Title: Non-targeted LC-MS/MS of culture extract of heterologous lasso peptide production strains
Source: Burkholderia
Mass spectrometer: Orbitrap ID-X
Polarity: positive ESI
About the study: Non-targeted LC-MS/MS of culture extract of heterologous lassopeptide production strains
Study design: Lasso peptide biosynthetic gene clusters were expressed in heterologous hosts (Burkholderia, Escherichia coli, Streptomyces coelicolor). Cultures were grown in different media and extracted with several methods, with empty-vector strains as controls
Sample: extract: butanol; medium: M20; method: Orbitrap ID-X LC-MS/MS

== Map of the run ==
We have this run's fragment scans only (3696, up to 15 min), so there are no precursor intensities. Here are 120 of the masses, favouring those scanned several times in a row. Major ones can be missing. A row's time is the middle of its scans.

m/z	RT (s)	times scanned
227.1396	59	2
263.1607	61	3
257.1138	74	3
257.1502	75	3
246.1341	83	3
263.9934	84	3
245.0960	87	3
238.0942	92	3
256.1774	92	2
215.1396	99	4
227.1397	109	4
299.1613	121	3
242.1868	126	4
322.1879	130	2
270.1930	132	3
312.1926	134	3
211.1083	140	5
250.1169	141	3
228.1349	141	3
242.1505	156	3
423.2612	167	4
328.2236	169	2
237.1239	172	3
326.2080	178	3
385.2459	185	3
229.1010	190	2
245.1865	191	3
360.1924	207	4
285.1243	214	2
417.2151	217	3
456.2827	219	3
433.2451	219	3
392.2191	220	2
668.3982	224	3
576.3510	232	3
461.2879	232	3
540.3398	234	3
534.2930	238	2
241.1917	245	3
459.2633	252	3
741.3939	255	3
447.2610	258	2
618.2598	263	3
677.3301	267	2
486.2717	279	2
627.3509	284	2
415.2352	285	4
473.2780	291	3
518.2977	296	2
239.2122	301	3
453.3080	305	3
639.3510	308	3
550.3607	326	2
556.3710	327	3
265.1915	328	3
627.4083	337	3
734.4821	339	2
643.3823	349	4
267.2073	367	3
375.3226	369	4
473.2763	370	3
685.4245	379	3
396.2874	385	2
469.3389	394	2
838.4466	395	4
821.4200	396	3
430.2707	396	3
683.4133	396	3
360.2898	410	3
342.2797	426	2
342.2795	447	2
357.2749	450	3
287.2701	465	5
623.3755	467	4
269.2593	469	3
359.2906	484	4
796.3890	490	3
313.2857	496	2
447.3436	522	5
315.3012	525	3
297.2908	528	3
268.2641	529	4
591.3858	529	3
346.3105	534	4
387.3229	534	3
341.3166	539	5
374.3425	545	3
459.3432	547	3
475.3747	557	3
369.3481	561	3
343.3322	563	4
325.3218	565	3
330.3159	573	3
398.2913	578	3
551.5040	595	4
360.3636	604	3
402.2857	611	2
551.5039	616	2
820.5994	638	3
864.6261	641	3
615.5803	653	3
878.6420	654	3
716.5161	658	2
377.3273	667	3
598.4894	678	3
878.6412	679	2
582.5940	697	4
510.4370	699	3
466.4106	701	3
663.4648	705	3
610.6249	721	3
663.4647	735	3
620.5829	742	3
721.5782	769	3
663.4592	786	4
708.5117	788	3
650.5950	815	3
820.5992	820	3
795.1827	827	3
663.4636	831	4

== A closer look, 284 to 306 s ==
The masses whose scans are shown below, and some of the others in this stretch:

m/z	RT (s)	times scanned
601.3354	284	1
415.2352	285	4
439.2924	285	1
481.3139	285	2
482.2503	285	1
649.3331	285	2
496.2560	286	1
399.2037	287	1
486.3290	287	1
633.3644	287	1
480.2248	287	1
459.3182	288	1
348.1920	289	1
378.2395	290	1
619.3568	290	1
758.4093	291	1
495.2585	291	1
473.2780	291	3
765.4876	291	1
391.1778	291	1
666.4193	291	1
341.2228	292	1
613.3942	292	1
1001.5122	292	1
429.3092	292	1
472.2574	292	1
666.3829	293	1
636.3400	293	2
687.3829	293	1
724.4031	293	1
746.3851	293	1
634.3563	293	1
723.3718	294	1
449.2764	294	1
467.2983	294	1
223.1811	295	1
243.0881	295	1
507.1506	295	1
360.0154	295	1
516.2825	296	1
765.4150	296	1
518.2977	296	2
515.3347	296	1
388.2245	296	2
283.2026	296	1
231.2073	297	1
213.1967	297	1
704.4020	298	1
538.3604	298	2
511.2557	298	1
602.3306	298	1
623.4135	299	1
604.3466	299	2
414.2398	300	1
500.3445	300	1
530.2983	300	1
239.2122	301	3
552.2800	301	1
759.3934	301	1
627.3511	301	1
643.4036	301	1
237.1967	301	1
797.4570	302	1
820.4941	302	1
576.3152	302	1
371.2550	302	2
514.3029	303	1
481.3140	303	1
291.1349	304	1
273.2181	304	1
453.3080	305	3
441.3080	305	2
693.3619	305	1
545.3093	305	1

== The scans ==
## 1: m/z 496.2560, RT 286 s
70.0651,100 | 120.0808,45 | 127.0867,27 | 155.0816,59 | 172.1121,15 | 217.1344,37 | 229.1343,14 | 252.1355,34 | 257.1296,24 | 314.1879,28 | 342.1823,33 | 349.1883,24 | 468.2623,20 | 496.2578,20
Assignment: C26H34N5O5+; most likely C26H33N5O5 as [M+H]+. No structure assigned.
Fragment ions:
- 70.0651 C4H8N+
- 120.0808 C8H10N+
- 127.0867 C6H11N2O+
- 155.0816 C7H11N2O2+
- 172.1121 C12H14N+
- 217.1344 C13H17N2O+
- 229.1343 C14H17N2O+
- 257.1296 C15H17N2O2+
- 314.1879 C20H26O3+•
- 342.1823 C19H24N3O3+ (C7H10N2O2 lost)
- 468.2623 C25H34N5O4+ (CO lost)
- 496.2578 C26H34N5O5+ (precursor)

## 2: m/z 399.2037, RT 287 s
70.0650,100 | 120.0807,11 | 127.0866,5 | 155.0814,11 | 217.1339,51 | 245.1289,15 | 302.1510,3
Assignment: C21H27N4O4+; most likely C21H26N4O4 as [M+H]+. No structure assigned.
Fragment ions:
- 70.0650 C4H8N+
- 120.0807 C8H10N+
- 127.0866 C6H11N2O+
- 155.0814 C7H11N2O2+
- 217.1339 C13H17N2O+ (C8H10N2O3 lost)
- 245.1289 C14H17N2O2+ (C7H10N2O2 lost)

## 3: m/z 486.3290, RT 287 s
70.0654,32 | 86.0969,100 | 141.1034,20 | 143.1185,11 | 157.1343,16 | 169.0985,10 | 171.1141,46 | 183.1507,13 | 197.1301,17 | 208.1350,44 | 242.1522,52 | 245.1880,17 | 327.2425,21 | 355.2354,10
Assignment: C23H44N5O6+; most likely C23H43N5O6 as [M+H]+. No structure assigned.
Fragment ions:
- 70.0654 C4H8N+
- 86.0969 C5H12N+
- 143.1185 C7H15N2O+
- 157.1343 C8H17N2O+
- 245.1880 C15H23N3+•
- 327.2425 C21H31N2O+

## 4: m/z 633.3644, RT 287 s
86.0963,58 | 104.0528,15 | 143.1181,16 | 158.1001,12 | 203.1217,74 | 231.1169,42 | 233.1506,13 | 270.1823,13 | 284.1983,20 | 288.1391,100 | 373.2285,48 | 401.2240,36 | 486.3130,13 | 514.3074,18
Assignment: C28H53N6O8S+; most likely C28H52N6O8S as [M+H]+. No structure assigned.
Fragment ions:
- 86.0963 C5H12N+
- 104.0528 C4H10NS+
- 143.1181 C7H15N2O+
- 158.1001 C8H16NS+
- 203.1217 C9H19N2OS+
- 401.2240 C20H35NO5S+•

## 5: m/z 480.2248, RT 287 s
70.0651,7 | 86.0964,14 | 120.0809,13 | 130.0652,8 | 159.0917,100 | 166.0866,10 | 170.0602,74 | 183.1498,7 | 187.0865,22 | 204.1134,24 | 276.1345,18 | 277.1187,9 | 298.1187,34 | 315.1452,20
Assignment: C25H30N5O5+; most likely C25H29N5O5 as [M+H]+. No structure assigned. Likely class: Polypeptides.
Possible structures for C25H29N5O5 [M+H]+ (probability):
- 50% NC(=O)CCC(NC(=O)C(N)Cc1c[nH]c2ccccc12)C(=O)NC(Cc1ccccc1)C(=O)O
- 50% none of these
Fragment ions:
- 70.0651 C4H8N+
- 86.0964 C5H12N+
- 120.0809 C8H10N+
- 130.0652 C9H8N+
- 159.0917 C10H11N2+
- 166.0866 C9H12NO2+
- 170.0602 C11H8NO+
- 183.1498 C10H19N2O+
- 187.0865 C11H11N2O+
- 204.1134 C11H14N3O+
- 276.1345 C14H18N3O3+
- 277.1187 C14H17N2O4+
- 298.1187 C16H16N3O3+ (C9H14N2O2 lost)
- 315.1452 C16H19N4O3+ (C9H11NO2 lost)

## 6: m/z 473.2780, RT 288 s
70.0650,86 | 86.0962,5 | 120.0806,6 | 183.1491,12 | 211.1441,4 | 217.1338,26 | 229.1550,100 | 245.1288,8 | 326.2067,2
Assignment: The ion is C25H37N4O5+.
Fragment ions:
- 70.0650 C4H8N+
- 86.0962 C5H12N+
- 120.0806 C8H10N+
- 183.1491 C10H19N2O+
- 211.1441 C11H19N2O2+
- 217.1338 C13H17N2O+
- 229.1550 C11H21N2O3+
- 245.1288 C14H17N2O2+

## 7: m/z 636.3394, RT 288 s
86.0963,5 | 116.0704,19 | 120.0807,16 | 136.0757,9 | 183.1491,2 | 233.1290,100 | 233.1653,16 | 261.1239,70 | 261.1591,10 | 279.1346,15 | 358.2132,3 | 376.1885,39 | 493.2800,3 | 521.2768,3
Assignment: C34H46N5O7+; most likely C34H45N5O7 as [M+H]+. No structure assigned.
Possible structures for C34H45N5O7 [M+H]+ (probability):
- 6% CC(C)CC(NC(=O)C(N)Cc1ccccc1)C(=O)N1CCCC1C(=O)NC(Cc1ccc(O)cc1)C(=O)N1CCCC1C(=O)O (in silico)
- 5% CCC(C)C(NC(=O)C(N)Cc1ccccc1)C(=O)N1CCCC1C(=O)NC(Cc1ccc(O)cc1)C(=O)N1CCCC1C(=O)O (in silico)
- 89% none of these
Fragment ions:
- 86.0963 C5H12N+
- 116.0704 C5H10NO2+
- 120.0807 C8H10N+
- 136.0757 C8H10NO+
- 233.1290 C13H17N2O2+
- 233.1653 C14H21N2O+
- 261.1239 C14H17N2O3+
- 261.1591 C15H21N2O2+
- 279.1346 C14H19N2O4+

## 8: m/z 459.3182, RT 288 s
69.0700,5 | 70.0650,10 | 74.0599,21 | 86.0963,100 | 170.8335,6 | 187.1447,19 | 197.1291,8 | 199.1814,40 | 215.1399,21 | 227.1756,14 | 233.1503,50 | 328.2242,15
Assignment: C22H43N4O6+; most likely C22H42N4O6 as [M+H]+. No structure assigned. Likely class: Polypeptides.
Fragment ions:
- 69.0700 C5H9+
- 70.0650 C4H8N+
- 74.0599 C3H8NO+
- 86.0963 C5H12N+
- 187.1447 C9H19N2O2+
- 197.1291 C10H17N2O2+
- 199.1814 C11H23N2O+
- 215.1399 C10H19N2O3+
- 227.1756 C12H23N2O2+
- 233.1503 C10H21N2O4+
- 328.2242 C16H30N3O4+ (C6H13NO2 lost)

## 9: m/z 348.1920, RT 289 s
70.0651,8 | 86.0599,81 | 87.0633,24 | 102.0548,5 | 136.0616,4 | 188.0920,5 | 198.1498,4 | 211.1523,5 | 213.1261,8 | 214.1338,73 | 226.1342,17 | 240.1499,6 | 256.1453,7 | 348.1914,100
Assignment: Ion formula probably C18H26N3O4+.
Fragment ions:
- 70.0651 C4H8N+
- 86.0599 C4H8NO+
- 102.0548 C4H8NO2+
- 188.0920 C8H14NO4+ (C10H12N2 lost)
- 198.1498 C11H20NO2+ (C7H6N2O2 lost)
- 214.1338 C13H16N3+ (C5H10O4 lost)
- 226.1342 C14H16N3+ (C4H10O4 lost)
- 240.1499 C15H18N3+ (C3H8O4 lost)
- 256.1453 C15H18N3O+ (C3H8O3 lost)
- 348.1914 C18H26N3O4+ (precursor)

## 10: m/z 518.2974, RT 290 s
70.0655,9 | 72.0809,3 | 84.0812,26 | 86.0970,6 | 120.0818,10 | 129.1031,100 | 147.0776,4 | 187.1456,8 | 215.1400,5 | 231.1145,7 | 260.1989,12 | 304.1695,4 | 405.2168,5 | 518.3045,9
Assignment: C24H41N5NaO6+; most likely C24H41N5O6 as [M+Na]+. No structure assigned. This ion alone may not settle the call.
Fragment ions:
- 70.0655 C4H8N+
- 84.0812 C5H10N+
- 86.0970 C5H12N+
- 120.0818 C8H10N+
- 129.1031 C6H13N2O+
- 260.1989 C15H27NNaO+
- 304.1695 C21H22NO+

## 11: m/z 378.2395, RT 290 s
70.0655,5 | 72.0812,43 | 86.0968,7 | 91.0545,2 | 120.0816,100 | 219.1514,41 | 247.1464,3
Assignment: C20H32N3O4+; most likely C20H31N3O4 as [M+H]+. No structure assigned. A better scan would help confirm this.
Possible structures for C20H31N3O4 [M+H]+ (probability):
- 17% Val-Leu-Phe, CC(C)CC(NC(=O)C(N)C(C)C)C(=O)NC(Cc1ccccc1)C(=O)O
- 7% Val-Ile-Phe, CCC(C)C(NC(=O)C(N)C(C)C)C(=O)NC(Cc1ccccc1)C(=O)O
- 76% none of these
Fragment ions:
- 70.0655 C4H8N+
- 72.0812 C4H10N+
- 86.0968 C5H12N+
- 120.0816 C8H10N+

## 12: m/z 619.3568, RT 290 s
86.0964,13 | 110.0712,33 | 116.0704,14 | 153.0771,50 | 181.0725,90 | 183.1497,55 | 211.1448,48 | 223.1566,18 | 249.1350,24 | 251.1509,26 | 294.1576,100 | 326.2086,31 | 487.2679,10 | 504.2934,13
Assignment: C29H47N8O7+; most likely C29H46N8O7 as [M+H]+. No structure assigned.
Fragment ions:
- 86.0964 C5H12N+
- 110.0712 C5H8N3+
- 116.0704 C5H10NO2+
- 153.0771 C6H9N4O+
- 181.0725 C7H9N4O2+
- 183.1497 C10H19N2O+
- 211.1448 C11H19N2O2+
- 223.1566 C13H21NO2+•
- 249.1350 C12H17N4O2+
- 251.1509 C12H19N4O2+

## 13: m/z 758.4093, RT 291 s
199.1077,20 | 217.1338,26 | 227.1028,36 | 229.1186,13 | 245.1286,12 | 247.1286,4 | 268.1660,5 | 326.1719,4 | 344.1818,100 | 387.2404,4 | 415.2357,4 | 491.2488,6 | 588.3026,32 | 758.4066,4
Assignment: C37H56N7O10+; most likely C37H55N7O10 as [M+H]+. No structure assigned. Likely class: Carboxylic acids and derivatives.
Possible structures for C37H55N7O10 [M+H]+ (probability):
- 22% CC(NC(=O)C(N)C(C)C)C(=O)N1CCCC1C(=O)NC(Cc1ccccc1)C(=O)N1CCCC1C(=O)NC(CCC(=O)O)C(=O)NC(C(=O)O)C(C)C (in silico)
- 78% none of these
Fragment ions:
- 199.1077 C9H15N2O3+
- 217.1338 C13H17N2O+
- 227.1028 C10H15N2O4+
- 245.1286 C14H17N2O2+
- 268.1660 C13H22N3O3+
- 588.3026 C29H42N5O8+ (C8H14N2O2 lost)
- 758.4066 C37H56N7O10+ (precursor)

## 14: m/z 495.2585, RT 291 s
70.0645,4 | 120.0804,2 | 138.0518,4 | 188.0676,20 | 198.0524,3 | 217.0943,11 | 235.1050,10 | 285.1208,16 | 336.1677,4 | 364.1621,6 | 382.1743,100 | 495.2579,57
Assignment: C25H36N4NaO5+; most likely C25H36N4O5 as [M+Na]+. No structure assigned.
Possible structures for C25H36N4O5 [M+Na]+ (probability):
- 17% CCC(C)C(NC(=O)C1CCCN1C(=O)C(Cc1ccccc1)NC(=O)C1CCCN1)C(=O)O (in silico)
- 5% CC(C)CC(NC(=O)C1CCCN1C(=O)C(Cc1ccccc1)NC(=O)C1CCCN1)C(=O)O (in silico)
- 78% none of these
Fragment ions:
- 217.0943 C10H14N2NaO2+
- 235.1050 C10H16N2NaO3+
- 364.1621 C19H23N3NaO3+ (C6H13NO2 lost)
- 382.1743 C19H25N3NaO4+ (C6H11NO lost)
- 495.2579 C25H36N4NaO5+ (precursor)

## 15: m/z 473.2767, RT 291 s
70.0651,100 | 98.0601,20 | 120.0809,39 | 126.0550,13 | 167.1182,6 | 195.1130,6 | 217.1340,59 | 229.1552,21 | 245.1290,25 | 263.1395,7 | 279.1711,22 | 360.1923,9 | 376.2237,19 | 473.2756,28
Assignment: Elutes with scan 14, and together they fit one molecule, C25H36N4O5, as [M+Na]+ there and [M+H]+ here. That would make the ion C25H37N4O5+.
Possible structures for C25H36N4O5 [M+H]+ (probability):
- 16% CC(C)CC(NC(=O)C(Cc1ccccc1)NC(=O)C1CCCN1C(=O)C1CCCN1)C(=O)O (in silico)
- 7% CCC(C)C(NC(=O)C(Cc1ccccc1)NC(=O)C1CCCN1C(=O)C1CCCN1)C(=O)O (in silico)
- 77% none of these
Fragment ions:
- 70.0651 C4H8N+
- 98.0601 C5H8NO+
- 120.0809 C8H10N+
- 126.0550 C6H8NO2+
- 167.1182 C9H15N2O+
- 195.1130 C10H15N2O2+
- 217.1340 C13H17N2O+
- 229.1552 C11H21N2O3+
- 245.1290 C14H17N2O2+
- 263.1395 C14H19N2O3+
- 279.1711 C15H23N2O3+ (C10H14N2O2 lost)
- 360.1923 C19H26N3O4+ (C6H11NO lost)
- 376.2237 C20H30N3O4+ (C5H7NO lost)
- 473.2756 C25H37N4O5+ (precursor)

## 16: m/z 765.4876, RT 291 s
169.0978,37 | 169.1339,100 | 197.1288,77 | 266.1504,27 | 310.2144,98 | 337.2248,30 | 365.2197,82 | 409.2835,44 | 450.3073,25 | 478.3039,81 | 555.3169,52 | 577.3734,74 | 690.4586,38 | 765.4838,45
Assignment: C37H65N8O9+; most likely C37H64N8O9 as [M+H]+. No structure assigned. A better scan would help confirm this.
Fragment ions:
- 169.0978 C8H13N2O2+
- 169.1339 C9H17N2O+
- 197.1288 C10H17N2O2+
- 266.1504 C13H20N3O3+
- 765.4838 C37H65N8O9+ (precursor)

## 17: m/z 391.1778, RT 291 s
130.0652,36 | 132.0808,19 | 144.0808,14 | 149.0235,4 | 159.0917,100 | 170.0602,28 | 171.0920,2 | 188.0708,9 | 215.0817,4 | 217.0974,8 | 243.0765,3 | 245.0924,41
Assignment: H-trp-trp-oh, C22H22N4O3, [M+H]+, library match (level 2). SMILES NC(Cc1c[nH]c2ccccc12)C(=O)NC(Cc1c[nH]c2ccccc12)C(=O)O.
Fragment ions:
- 130.0652 C9H8N+ indolylmethyl (quinolinium)
- 132.0808 C9H10N+
- 144.0808 C10H10N+
- 149.0235 C8H5O3+
- 159.0917 C10H11N2+ tryptophan immonium
- 170.0602 C11H8NO+
- 171.0920 C11H11N2+
- 188.0708 C11H10NO2+
- 215.0817 C12H11N2O2+ (C10H12N2O lost)
- 217.0974 C12H13N2O2+ (C10H10N2O lost)
- 243.0765 C13H11N2O3+ (C9H12N2 lost)
- 245.0924 C13H13N2O3+ (C9H10N2 lost)

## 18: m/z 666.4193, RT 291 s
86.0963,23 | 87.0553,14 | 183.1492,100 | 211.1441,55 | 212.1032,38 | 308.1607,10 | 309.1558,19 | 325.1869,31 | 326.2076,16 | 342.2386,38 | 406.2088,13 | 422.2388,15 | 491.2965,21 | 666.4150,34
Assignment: C32H56N7O8+; most likely C32H55N7O8 as [M+H]+. No structure assigned.
Fragment ions:
- 86.0963 C5H12N+
- 87.0553 C3H7N2O+
- 183.1492 C10H19N2O+
- 211.1441 C11H19N2O2+
- 212.1032 C9H14N3O3+
- 406.2088 C19H28N5O5+
- 422.2388 C20H32N5O5+
- 491.2965 C24H39N6O5+ (C8H17NO3 lost)
- 666.4150 C32H56N7O8+ (precursor)

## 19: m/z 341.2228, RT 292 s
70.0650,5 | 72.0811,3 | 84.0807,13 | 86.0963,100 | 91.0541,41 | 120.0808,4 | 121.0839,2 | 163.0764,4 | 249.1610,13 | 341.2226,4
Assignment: C21H29N2O2+; most likely C21H28N2O2 as [M+H]+. No structure assigned.
Fragment ions:
- 70.0650 C4H8N+
- 84.0807 C5H10N+
- 86.0963 C5H12N+
- 91.0541 C7H7+
- 120.0808 C8H10N+
- 341.2226 C21H29N2O2+ (precursor)

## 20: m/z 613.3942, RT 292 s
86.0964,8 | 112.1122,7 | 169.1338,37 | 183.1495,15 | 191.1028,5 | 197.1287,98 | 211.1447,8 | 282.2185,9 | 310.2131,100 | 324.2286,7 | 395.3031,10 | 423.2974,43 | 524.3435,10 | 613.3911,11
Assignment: C29H53N6O8+; most likely C29H52N6O8 as [M+H]+. No structure assigned. A better scan would help confirm this.
Fragment ions:
- 86.0964 C5H12N+
- 112.1122 C7H14N+
- 169.1338 C9H17N2O+
- 183.1495 C10H19N2O+
- 191.1028 C7H15N2O4+
- 197.1287 C10H17N2O2+
- 211.1447 C11H19N2O2+
- 282.2185 C15H28N3O2+
- 310.2131 C16H28N3O3+
- 324.2286 C17H30N3O3+
- 524.3435 C26H46N5O6+ (C3H7NO2 lost)
- 613.3911 C29H53N6O8+ (precursor)

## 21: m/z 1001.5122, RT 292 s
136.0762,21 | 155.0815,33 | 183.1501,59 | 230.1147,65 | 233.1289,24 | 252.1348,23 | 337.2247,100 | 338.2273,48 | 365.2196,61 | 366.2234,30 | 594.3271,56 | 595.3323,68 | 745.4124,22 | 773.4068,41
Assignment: Tentatively CCC(C)C(NC(=O)C1CCCN1C(=O)CNC(=O)C1CCCN1C(=O)C(Cc1ccccc1)NC(=O)C1CCCN1C(=O)C(N)Cc1ccc(O)cc1)C(=O)N1CCCC1C(=O)NC(CC(N)=O)C(=O)O or a related isomer (C50H68N10O12, [M+H]+).
Possible structures for C50H68N10O12 [M+H]+ (probability):
- 30% CCC(C)C(NC(=O)C1CCCN1C(=O)CNC(=O)C1CCCN1C(=O)C(Cc1ccccc1)NC(=O)C1CCCN1C(=O)C(N)Cc1ccc(O)cc1)C(=O)N1CCCC1C(=O)NC(CC(N)=O)C(=O)O
- 70% none of these
Fragment ions:
- 136.0762 C8H10NO+
- 155.0815 C7H11N2O2+
- 183.1501 C10H19N2O+
- 230.1147 C10H12N7+
- 233.1289 C13H17N2O2+
- 252.1348 C12H18N3O3+

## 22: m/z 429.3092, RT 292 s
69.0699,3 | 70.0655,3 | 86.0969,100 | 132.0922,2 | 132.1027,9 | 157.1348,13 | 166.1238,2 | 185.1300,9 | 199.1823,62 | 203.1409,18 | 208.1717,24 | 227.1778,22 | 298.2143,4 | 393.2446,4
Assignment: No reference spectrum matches. No confident formula. Fragments with one fitting formula: 132.1027 C6H14NO2+, 86.0969 C5H12N+. Often a marker: 86.0969 (leucine or isoleucine immonium); isomers are possible.

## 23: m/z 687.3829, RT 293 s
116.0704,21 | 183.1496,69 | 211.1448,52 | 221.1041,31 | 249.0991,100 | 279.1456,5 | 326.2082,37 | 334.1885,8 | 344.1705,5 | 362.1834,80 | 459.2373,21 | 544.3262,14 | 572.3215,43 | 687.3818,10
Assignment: C33H51N8O8+; most likely C33H50N8O8 as [M+H]+. No structure assigned. Likely class: Polypeptides.
Possible structures for C33H50N8O8 [M+H]+ (probability):
- 7% CC(C)CC(NC(=O)C1CCCN1C(=O)C(CC(C)C)NC(=O)C(Cc1cnc[nH]1)NC(=O)C1CCC(=O)N1)C(=O)N1CCCC1C(=O)O (in silico)
- 5% CCC(C)C(NC(=O)C1CCCN1C(=O)C(CC(C)C)NC(=O)C(Cc1cnc[nH]1)NC(=O)C1CCC(=O)N1)C(=O)N1CCCC1C(=O)O (in silico)
- 88% none of these
Fragment ions:
- 116.0704 C5H10NO2+
- 183.1496 C10H19N2O+
- 211.1448 C11H19N2O2+
- 221.1041 C10H13N4O2+
- 249.0991 C11H13N4O3+
- 279.1456 C13H19N4O3+
- 334.1885 C16H24N5O3+
- 362.1834 C17H24N5O4+
- 687.3818 C33H51N8O8+ (precursor)

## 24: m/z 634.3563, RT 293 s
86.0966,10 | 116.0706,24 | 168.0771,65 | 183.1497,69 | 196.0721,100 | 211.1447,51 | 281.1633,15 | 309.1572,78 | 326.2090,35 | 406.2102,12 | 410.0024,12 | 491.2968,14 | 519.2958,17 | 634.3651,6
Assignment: C30H48N7O8+; most likely C30H47N7O8 as [M+H]+. No structure assigned. Likely class: Polypeptides.
Fragment ions:
- 86.0966 C5H12N+
- 116.0706 C5H10NO2+
- 168.0771 C7H10N3O2+
- 183.1497 C10H19N2O+
- 196.0721 C8H10N3O3+
- 211.1447 C11H19N2O2+
- 491.2968 C24H39N6O5+ (C6H9NO3 lost)

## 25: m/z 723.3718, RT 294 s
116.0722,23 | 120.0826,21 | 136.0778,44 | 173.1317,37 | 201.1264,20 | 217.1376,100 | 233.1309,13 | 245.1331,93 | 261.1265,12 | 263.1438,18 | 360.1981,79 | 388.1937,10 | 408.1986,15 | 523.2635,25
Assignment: C37H51N6O9+; most likely C37H50N6O9 as [M+H]+. No structure assigned.
Fragment ions:
- 173.1317 C13H17+
- 201.1264 C12H15N3+•
- 245.1331 C19H17+
- 263.1438 C19H19O+
- 360.1981 C12H30N3O9+
- 408.1986 C16H30N3O9+

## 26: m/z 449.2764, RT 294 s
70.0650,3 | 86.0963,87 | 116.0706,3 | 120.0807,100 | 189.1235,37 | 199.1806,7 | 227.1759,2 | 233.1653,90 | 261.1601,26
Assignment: C23H37N4O5+; most likely C23H36N4O5 as [M+H]+. No structure assigned.
Fragment ions:
- 86.0963 C5H12N+
- 120.0807 C8H10N+
- 189.1235 C8H17N2O3+
- 199.1806 C11H23N2O+
- 233.1653 C14H21N2O+
- 261.1601 C15H21N2O2+ (C8H16N2O3 lost)

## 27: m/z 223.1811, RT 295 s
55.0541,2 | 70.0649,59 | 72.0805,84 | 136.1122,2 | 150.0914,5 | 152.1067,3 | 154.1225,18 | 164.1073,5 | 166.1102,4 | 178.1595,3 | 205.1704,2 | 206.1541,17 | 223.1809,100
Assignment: C13H23N2O+; most likely C13H22N2O as [M+H]+. No structure assigned.
Fragment ions:
- 70.0649 C4H8N+ (C9H15NO lost)
- 72.0805 C4H10N+ (C9H13NO lost)
- 150.0914 C9H12NO+ (C4H11N lost)
- 152.1067 C9H14NO+ (C4H9N lost)
- 154.1225 C9H16NO+ (C4H7N lost)
- 164.1073 C10H14NO+ (C3H9N lost)
- 206.1541 C13H20NO+ (NH3 lost)
- 223.1809 C13H23N2O+ (precursor)

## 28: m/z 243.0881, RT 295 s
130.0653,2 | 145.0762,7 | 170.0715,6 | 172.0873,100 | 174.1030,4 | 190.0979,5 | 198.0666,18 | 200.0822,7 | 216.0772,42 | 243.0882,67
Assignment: Level 2: lumichrome | C12H10N4O2 | [M+H]+ | Cc1cc2nc3nc(O)nc(O)c3nc2cc1C.
Fragment ions:
- 130.0653 C9H8N+ (C3H3N3O2 lost)
- 145.0762 C9H9N2+ (C3H2N2O2 lost)
- 170.0715 C10H8N3+ (C2H3NO2 lost)
- 172.0873 C10H10N3+ (C2HNO2 lost)
- 198.0666 C11H8N3O+ (CH3NO lost)
- 200.0822 C11H10N3O+ (HNCO lost)
- 216.0772 C11H10N3O2+ (HCN lost)
- 243.0882 C12H11N4O2+ (precursor)

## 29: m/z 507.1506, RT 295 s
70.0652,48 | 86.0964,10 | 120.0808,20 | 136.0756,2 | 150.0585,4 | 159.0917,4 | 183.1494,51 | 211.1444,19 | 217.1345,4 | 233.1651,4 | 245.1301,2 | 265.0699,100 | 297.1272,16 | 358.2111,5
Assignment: Elutes with scan 28, and together they fit one molecule, C12H10N4O2, as [M+H]+ there and [2M+Na]+ here. Likely lumichrome, Cc1cc2nc3[nH]c(=O)[nH]c(=O)c3nc2cc1C (C12H10N4O2, [2M+Na]+). Likely class: Pteridines and derivatives. This ion alone may not settle the call.
Fragment ions:
- 70.0652 C4H8N+
- 120.0808 C8H10N+
- 159.0917 C10H11N2+
- 265.0699 C12H10N4NaO2+

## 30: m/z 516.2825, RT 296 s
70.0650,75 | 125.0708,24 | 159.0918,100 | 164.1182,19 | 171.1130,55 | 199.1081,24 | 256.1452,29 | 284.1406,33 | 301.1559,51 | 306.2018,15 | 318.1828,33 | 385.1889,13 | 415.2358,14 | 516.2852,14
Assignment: C26H38N5O6+; most likely C26H37N5O6 as [M+H]+. No structure assigned.
Possible structures for C26H37N5O6 [M+H]+ (probability):
- 8% CC(C)CC(NC(=O)C(Cc1c[nH]c2ccccc12)NC(=O)C1CCCN1C(=O)C(N)C(C)O)C(=O)O (in silico)
- 4% CCC(C)C(NC(=O)C(Cc1c[nH]c2ccccc12)NC(=O)C1CCCN1C(=O)C(N)C(C)O)C(=O)O (in silico)
- 88% none of these
Fragment ions:
- 70.0650 C4H8N+
- 125.0708 C6H9N2O+
- 159.0918 C10H11N2+
- 164.1182 C9H14N3+
- 171.1130 C8H15N2O2+
- 199.1081 C9H15N2O3+
- 256.1452 C15H18N3O+
- 301.1559 C17H21N2O3+
- 306.2018 C13H28N3O5+
- 516.2852 C26H38N5O6+ (precursor)

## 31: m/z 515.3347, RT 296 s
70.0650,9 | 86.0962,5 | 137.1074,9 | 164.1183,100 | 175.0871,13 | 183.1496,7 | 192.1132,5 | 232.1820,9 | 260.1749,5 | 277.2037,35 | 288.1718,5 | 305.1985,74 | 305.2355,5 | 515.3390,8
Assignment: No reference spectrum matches. Tentative formulas, best first: C27H43N6O4+ 0.10. Fragments with one fitting formula: 164.1183 C9H14N3+, 137.1074 C8H13N2+, 70.0650 C4H8N+.

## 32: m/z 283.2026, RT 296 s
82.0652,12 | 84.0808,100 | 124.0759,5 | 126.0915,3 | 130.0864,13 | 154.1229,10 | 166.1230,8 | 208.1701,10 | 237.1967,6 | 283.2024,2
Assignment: The ion is C15H27N2O3+.
Fragment ions:
- 82.0652 C5H8N+
- 84.0808 C5H10N+ (C10H17NO3 lost)
- 124.0759 C7H10NO+ (C8H17NO2 lost)
- 130.0864 C6H12NO2+ (C9H15NO lost)
- 154.1229 C9H16NO+ (C6H11NO2 lost)
- 166.1230 C10H16NO+ (C5H11NO2 lost)
- 208.1701 C13H22NO+ (C2H5NO2 lost)
- 237.1967 C14H25N2O+ (CH2O2 lost)
- 283.2024 C15H27N2O3+ (precursor)

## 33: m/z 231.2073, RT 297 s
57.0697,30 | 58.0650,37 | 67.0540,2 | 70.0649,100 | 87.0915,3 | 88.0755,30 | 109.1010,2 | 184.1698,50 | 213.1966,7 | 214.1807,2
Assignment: The ion is C12H27N2O2+.
Fragment ions:
- 57.0697 C4H9+ (C8H18N2O2 lost)
- 58.0650 C3H8N+ (C9H19NO2 lost)
- 70.0649 C4H8N+ (C8H19NO2 lost)
- 88.0755 C4H10NO+ (C8H17NO lost)
- 184.1698 C11H22NO+ (CH5NO lost)
- 213.1966 C12H25N2O+ (H2O lost)

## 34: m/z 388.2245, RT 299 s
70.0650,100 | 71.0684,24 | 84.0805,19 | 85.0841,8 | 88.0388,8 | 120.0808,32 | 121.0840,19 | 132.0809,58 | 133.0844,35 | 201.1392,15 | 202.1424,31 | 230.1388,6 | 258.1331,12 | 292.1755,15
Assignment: Ion formula probably C21H30N3O4+. A better scan would help confirm this.
Fragment ions:
- 70.0650 C4H8N+
- 84.0805 C5H10N+
- 88.0388 C3H6NO2+
- 120.0808 C8H10N+
- 132.0809 C9H10N+
- 201.1392 C13H17N2+ (C8H13NO4 lost)
- 230.1388 C11H20NO4+ (C10H10N2 lost)

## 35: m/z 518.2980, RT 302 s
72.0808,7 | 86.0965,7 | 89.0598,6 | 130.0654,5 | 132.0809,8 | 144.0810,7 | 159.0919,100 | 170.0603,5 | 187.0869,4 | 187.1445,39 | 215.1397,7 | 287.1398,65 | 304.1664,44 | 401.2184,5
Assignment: C26H40N5O6+; most likely C26H39N5O6 as [M+H]+. No structure assigned.
Possible structures for C26H39N5O6 [M+H]+ (probability):
- 8% CCC(C)C(NC(=O)C(N)C(C)O)C(=O)NC(Cc1c[nH]c2ccccc12)C(=O)NC(C(=O)O)C(C)C (in silico)
- 4% CC(C)CC(NC(=O)C(N)C(C)O)C(=O)NC(Cc1c[nH]c2ccccc12)C(=O)NC(C(=O)O)C(C)C (in silico)
- 88% none of these
Fragment ions:
- 72.0808 C4H10N+
- 86.0965 C5H12N+
- 130.0654 C9H8N+
- 132.0809 C9H10N+
- 144.0810 C10H10N+
- 159.0919 C10H11N2+
- 170.0603 C11H8NO+
- 187.1445 C9H19N2O2+
- 215.1397 C10H19N2O3+
- 287.1398 C16H19N2O3+
- 304.1664 C16H22N3O3+
- 401.2184 C21H29N4O4+ (C5H11NO2 lost)

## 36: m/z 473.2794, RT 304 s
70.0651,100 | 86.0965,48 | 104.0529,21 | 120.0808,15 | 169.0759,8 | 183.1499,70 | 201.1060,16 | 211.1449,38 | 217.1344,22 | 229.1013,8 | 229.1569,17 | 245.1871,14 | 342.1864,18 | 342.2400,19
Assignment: This mass peaks at the same time as that of scan 14, and together they fit one molecule, C25H36N4O5, as [M+Na]+ there and [M+H]+ here. So this ion is probably C25H37N4O5+.
Fragment ions:
- 70.0651 C4H8N+
- 86.0965 C5H12N+
- 120.0808 C8H10N+
- 169.0759 C11H9N2+
- 183.1499 C10H19N2O+
- 211.1449 C11H19N2O2+
- 217.1344 C13H17N2O+
- 229.1013 C18H13+
- 229.1569 C14H19N3+•
- 245.1871 C12H25N2O3+
- 342.1864 C24H24NO+

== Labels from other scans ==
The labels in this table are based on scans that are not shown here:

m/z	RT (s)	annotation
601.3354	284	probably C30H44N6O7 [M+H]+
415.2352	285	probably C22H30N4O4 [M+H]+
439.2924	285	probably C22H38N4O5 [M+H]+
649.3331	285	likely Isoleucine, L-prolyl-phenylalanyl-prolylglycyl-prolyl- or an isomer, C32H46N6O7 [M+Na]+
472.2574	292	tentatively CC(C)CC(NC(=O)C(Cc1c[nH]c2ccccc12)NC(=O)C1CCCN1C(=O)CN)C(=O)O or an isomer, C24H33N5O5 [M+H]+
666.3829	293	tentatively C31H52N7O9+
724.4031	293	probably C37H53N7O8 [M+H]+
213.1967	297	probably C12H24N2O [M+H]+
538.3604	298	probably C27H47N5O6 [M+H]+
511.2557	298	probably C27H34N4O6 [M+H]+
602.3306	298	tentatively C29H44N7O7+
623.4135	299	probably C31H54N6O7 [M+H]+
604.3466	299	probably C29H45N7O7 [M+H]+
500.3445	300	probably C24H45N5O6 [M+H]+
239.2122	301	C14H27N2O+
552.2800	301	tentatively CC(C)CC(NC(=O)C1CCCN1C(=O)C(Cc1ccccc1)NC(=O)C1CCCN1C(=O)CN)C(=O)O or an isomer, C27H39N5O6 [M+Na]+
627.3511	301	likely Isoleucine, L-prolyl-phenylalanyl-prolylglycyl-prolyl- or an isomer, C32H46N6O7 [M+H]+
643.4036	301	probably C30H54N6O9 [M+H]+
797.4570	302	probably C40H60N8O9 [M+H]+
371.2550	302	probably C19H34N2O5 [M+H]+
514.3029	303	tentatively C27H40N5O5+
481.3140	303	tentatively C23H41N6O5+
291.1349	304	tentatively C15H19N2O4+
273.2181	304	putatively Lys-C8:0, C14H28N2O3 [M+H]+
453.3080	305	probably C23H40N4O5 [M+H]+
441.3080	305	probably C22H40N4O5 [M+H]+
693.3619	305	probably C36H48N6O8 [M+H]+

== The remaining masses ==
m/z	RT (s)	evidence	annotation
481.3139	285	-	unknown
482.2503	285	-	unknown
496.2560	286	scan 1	probably C26H33N5O5 [M+H]+
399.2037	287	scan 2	probably C21H26N4O4 [M+H]+
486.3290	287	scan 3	probably C23H43N5O6 [M+H]+
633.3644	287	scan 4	probably C28H52N6O8S [M+H]+
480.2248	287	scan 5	probably C25H29N5O5 [M+H]+
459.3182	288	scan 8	probably C22H42N4O6 [M+H]+
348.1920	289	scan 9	tentatively C18H26N3O4+
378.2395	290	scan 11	probably C20H31N3O4 [M+H]+
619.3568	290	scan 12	probably C29H46N8O7 [M+H]+
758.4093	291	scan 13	probably C37H55N7O10 [M+H]+
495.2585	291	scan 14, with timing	probably [M+Na]+ of the molecule that gives 473.2780 (C25H36N4O5)
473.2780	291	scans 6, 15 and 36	probably C25H36N4O5 [M+H]+
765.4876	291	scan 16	probably C37H64N8O9 [M+H]+
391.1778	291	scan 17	putatively H-trp-trp-oh, C22H22N4O3 [M+H]+
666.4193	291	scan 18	probably C32H55N7O8 [M+H]+
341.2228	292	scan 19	probably C21H28N2O2 [M+H]+
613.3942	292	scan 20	probably C29H52N6O8 [M+H]+
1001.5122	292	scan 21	tentatively CCC(C)C(NC(=O)C1CCCN1C(=O)CNC(=O)C1CCCN1C(=O)C(Cc1ccccc1)NC(=O)C1CCCN1C(=O)C(N)Cc1ccc(O)cc1)C(=O)N1CCCC1C(=O)NC(CC(N)=O)C(=O)O or an isomer, C50H68N10O12 [M+H]+
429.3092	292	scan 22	unknown
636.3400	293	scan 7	probably C34H45N5O7 [M+H]+
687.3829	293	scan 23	probably C33H50N8O8 [M+H]+
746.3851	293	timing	probably [M+Na]+ of the molecule that gives 724.4031 (C37H53N7O8)
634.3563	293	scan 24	probably C30H47N7O8 [M+H]+
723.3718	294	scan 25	probably C37H50N6O9 [M+H]+
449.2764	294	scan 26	probably C23H36N4O5 [M+H]+
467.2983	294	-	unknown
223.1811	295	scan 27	probably C13H22N2O [M+H]+
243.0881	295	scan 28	putatively lumichrome, C12H10N4O2 [M+H]+
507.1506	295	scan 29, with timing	probably [2M+Na]+ of the molecule that gives 243.0881 (putatively lumichrome)
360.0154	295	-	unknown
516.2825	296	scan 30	probably C26H37N5O6 [M+H]+
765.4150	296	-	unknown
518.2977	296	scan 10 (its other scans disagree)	probably C24H41N5O6 [M+Na]+
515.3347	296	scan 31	unknown
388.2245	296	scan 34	tentatively C21H30N3O4+
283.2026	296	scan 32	C15H27N2O3+
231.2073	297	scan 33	C12H27N2O2+
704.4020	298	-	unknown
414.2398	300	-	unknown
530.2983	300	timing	probably [M+H]+ of the molecule that gives 552.2800 (C27H39N5O6)
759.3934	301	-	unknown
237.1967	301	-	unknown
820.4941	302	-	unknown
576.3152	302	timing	probably [M+K]+ of the molecule that gives 538.3604 (C27H47N5O6)
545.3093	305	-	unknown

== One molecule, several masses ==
- At 291 s, 2 masses probably come from one molecule, C25H36N4O5: 473.2780 [M+H]+ and 495.2585 [M+Na]+.
- At 293 s, 2 masses probably come from one molecule, C37H53N7O8: 724.4031 [M+H]+ and 746.3851 [M+Na]+.
- At 295 s, 2 masses probably come from one molecule, putatively lumichrome (C12H10N4O2): 243.0881 [M+H]+ and 507.1506 [2M+Na]+.
- At 298 s, 2 masses probably come from one molecule, C27H47N5O6: 538.3604 [M+H]+ and 576.3152 [M+K]+.
- At 301 s, 2 masses probably come from one molecule, tentatively CC(C)CC(NC(=O)C1CCCN1C(=O)C(Cc1ccccc1)NC(=O)C1CCCN1C(=O)CN)C(=O)O or an isomer (C27H39N5O6): 552.2800 [M+Na]+ and 530.2983 [M+H]+.